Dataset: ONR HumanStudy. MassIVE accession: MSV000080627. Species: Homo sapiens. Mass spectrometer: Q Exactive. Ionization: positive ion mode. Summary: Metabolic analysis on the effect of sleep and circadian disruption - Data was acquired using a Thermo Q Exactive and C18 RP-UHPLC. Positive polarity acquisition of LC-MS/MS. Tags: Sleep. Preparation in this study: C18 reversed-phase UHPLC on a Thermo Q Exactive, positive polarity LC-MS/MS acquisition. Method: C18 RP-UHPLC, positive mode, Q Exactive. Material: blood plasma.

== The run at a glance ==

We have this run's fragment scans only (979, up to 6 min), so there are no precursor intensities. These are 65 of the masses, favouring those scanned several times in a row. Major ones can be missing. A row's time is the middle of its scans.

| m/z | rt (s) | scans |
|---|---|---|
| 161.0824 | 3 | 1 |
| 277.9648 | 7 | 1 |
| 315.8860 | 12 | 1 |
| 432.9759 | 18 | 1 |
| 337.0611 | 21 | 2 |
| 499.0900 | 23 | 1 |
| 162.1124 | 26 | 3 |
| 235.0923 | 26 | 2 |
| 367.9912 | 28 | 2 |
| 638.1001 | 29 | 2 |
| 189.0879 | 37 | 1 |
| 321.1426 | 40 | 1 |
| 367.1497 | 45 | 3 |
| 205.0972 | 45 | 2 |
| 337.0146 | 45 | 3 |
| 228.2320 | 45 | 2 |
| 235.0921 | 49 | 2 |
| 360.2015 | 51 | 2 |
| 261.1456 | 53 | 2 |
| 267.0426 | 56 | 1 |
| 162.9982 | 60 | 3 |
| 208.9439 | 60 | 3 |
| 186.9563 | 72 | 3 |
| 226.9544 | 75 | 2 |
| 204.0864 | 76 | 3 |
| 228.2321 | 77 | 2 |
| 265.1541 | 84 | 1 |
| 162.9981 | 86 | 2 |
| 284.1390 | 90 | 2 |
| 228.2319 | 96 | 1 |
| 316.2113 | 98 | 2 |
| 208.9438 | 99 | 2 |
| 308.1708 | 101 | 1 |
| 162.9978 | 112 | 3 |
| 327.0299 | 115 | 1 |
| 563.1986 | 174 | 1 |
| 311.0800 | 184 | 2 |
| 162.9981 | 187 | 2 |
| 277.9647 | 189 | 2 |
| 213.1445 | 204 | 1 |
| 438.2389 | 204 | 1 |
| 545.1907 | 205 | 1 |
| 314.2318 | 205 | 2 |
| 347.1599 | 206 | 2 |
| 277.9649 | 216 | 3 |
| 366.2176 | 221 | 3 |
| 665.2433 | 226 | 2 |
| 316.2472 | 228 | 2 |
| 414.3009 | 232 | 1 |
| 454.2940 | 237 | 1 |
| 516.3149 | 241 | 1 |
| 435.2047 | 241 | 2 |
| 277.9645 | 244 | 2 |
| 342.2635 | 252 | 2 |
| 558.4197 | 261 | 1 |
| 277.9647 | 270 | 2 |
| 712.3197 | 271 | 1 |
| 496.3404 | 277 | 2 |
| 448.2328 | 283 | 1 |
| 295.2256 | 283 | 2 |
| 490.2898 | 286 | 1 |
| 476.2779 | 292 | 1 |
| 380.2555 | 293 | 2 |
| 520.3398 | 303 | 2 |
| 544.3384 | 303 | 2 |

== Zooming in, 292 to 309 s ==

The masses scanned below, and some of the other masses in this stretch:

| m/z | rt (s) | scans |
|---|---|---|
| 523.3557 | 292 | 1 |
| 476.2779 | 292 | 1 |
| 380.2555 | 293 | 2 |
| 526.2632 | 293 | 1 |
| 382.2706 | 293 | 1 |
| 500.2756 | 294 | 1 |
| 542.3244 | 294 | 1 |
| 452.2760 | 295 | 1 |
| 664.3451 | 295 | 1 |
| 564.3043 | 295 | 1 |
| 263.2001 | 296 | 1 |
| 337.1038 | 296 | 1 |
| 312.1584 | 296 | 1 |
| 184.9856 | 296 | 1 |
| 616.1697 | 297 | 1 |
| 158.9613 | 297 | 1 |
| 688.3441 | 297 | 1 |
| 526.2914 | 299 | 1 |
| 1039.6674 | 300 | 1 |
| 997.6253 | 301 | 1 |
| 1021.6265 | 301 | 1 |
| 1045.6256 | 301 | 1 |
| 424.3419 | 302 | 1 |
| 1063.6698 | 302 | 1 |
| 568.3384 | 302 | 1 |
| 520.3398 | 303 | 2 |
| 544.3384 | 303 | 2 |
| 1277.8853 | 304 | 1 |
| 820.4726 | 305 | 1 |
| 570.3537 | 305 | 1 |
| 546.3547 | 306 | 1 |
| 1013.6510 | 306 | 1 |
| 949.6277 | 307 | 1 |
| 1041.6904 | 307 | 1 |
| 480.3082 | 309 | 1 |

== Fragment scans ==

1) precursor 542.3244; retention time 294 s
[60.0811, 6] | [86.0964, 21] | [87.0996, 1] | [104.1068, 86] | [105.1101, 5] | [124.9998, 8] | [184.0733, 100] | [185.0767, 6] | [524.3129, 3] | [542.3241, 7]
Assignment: Assigned ions: 184.0733 C5H15NO4P+, 124.9998 C2H6O4P+, 104.1068 C5H14NO+, 86.0964 C5H12N+. Fragments are those of a lysophosphatidylcholine. Mass fits LPC 20:5, C28H48NO7P, as [M+H]+.

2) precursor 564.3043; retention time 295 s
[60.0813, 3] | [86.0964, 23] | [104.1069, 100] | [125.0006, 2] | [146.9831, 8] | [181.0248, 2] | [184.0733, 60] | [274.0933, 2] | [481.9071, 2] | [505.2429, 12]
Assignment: Appears at about the same time as scan 1, and together they fit one molecule, C28H48NO7P, as [M+H]+ there and [M+Na]+ here. A weak lead: LPC 20:5, C28H48NO7P, [M+Na]+. (p = 0.53)

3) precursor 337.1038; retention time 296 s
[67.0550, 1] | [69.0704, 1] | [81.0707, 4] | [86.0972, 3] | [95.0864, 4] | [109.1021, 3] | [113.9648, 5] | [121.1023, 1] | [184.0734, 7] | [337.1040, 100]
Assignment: Small ions: 109.1021 C8H13+, 95.0864 C7H11+, 86.0972 C5H12N+, 81.0707 C6H9+, 69.0704 C5H9+.

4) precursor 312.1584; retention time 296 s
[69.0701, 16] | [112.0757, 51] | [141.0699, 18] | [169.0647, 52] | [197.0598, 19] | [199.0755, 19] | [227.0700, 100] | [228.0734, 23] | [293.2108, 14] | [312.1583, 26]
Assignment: Peaks explained: 227.0700 C14H11O3+, 169.0647 C12H9O+. [M+H]+ of C19H21NO3, probably Piperettine, O=C(C=CC=CC=Cc1ccc2c(c1)OCO2)N1CCCCC1. (p = 0.71). Likely class: Benzodioxoles.
Candidates for C19H21NO3 [M+H]+, with the chance of each:
  Piperettine, O=C(C=CC=CC=Cc1ccc2c(c1)OCO2)N1CCCCC1 0.71
  other 0.29

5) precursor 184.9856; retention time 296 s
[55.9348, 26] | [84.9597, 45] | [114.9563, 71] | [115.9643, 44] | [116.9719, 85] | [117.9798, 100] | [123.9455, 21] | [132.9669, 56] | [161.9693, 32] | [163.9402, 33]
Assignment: Likely inorganic or metal-containing ion. (p = 0.65)

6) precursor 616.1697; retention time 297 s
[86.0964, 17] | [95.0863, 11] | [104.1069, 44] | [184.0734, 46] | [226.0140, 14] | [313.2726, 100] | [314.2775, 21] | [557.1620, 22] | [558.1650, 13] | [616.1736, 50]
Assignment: Small ions: 104.1069 C5H14NO+, 95.0863 C7H11+, 86.0964 C5H12N+. Possible markers: 104.1069 (choline).

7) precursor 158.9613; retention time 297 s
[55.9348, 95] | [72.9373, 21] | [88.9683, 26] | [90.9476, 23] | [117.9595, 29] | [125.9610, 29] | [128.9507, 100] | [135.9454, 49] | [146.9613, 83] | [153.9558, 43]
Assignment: Likely salt cluster ion. (p = 0.80)

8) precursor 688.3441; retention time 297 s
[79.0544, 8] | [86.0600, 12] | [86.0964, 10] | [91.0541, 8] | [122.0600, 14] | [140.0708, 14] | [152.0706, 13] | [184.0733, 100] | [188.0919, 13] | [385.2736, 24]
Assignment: Small ions: 140.0708 C7H10NO2+, 91.0541 C7H7+, 86.0964 C5H12N+, 86.0600 C4H8NO+, 79.0544 C6H7+.

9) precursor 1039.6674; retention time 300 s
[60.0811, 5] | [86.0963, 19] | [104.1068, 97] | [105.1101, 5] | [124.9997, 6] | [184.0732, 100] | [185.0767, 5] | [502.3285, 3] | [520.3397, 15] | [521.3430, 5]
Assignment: Assigned product ions: 184.0732 C5H15NO4P+, 104.1068 C5H14NO+. Best ion formula, uncertain: C52H101N2O14P2+. (p = 0.84) Likely class: Glycerophospholipids.

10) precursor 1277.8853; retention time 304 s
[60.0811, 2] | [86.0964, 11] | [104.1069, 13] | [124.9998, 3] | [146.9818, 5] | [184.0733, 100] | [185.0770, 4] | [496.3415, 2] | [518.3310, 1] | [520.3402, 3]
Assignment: Small ions: 104.1069 C5H14NO+, 86.0964 C5H12N+.

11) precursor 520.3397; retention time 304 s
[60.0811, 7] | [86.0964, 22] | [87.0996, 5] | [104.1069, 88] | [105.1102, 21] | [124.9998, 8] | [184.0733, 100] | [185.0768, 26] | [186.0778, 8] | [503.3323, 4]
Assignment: Assigned product ions: 184.0733 C5H15NO4P+, 104.1069 C5H14NO+. Level 3: LPC 18:2 | C26H50NO7P | [M+H]+.

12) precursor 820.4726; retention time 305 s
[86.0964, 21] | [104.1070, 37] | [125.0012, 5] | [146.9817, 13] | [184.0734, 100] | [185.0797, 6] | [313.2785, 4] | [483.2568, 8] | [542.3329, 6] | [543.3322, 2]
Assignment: Small ions: 104.1070 C5H14NO+, 86.0964 C5H12N+. Possible markers: 104.1070 (choline).

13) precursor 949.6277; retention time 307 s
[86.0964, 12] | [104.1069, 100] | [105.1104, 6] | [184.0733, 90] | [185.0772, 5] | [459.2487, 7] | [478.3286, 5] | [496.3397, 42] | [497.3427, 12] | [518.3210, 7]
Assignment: Small ions: 104.1069 C5H14NO+, 86.0964 C5H12N+. Possible markers: 104.1069 (choline).

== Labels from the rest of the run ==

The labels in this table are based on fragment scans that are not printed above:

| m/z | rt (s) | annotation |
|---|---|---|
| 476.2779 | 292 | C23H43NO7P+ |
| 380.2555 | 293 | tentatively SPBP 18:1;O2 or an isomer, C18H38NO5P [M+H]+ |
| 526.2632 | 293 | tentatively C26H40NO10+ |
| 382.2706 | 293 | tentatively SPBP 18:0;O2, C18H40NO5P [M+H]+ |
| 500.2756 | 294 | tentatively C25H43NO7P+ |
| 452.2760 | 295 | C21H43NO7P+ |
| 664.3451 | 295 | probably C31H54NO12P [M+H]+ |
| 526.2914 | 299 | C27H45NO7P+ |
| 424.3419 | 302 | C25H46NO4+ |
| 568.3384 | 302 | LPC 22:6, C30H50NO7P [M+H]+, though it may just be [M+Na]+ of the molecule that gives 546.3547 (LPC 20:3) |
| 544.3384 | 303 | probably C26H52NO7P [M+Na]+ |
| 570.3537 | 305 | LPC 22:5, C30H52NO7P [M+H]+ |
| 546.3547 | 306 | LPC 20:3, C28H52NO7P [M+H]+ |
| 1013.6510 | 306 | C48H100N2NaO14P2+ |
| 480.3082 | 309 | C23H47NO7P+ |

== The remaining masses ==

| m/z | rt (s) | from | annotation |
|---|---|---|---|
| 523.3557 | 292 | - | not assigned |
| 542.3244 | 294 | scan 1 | LPC 20:5, C28H48NO7P [M+H]+ |
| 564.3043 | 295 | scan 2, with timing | probably [M+Na]+ of the molecule that gives 542.3244 (LPC 20:5) |
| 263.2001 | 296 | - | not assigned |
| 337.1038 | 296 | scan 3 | not assigned |
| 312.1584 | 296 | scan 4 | likely Piperettine, C19H21NO3 [M+H]+ |
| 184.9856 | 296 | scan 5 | probably an inorganic or metal-containing ion |
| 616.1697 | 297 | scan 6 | not assigned |
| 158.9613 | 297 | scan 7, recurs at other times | probably a salt cluster ion (perhaps background, or a peak's tail) |
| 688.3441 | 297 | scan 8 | not assigned |
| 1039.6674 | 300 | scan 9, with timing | probably [2M+H]+ of the molecule that gives 520.3398 (LPC 18:2) |
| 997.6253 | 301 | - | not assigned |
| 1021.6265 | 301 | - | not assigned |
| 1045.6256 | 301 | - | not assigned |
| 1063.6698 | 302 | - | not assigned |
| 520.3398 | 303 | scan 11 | LPC 18:2, C26H50NO7P [M+H]+ |
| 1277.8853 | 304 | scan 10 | not assigned |
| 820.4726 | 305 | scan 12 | not assigned |
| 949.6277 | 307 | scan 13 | not assigned |
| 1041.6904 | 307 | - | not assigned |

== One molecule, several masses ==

- At 294 s, 2 masses probably come from one molecule, LPC 20:5 (C28H48NO7P): 542.3244 [M+H]+ and 564.3043 [M+Na]+.
- At 303 s, 2 masses probably come from one molecule, LPC 18:2 (C26H50NO7P): 520.3398 [M+H]+ and 1039.6674 [2M+H]+.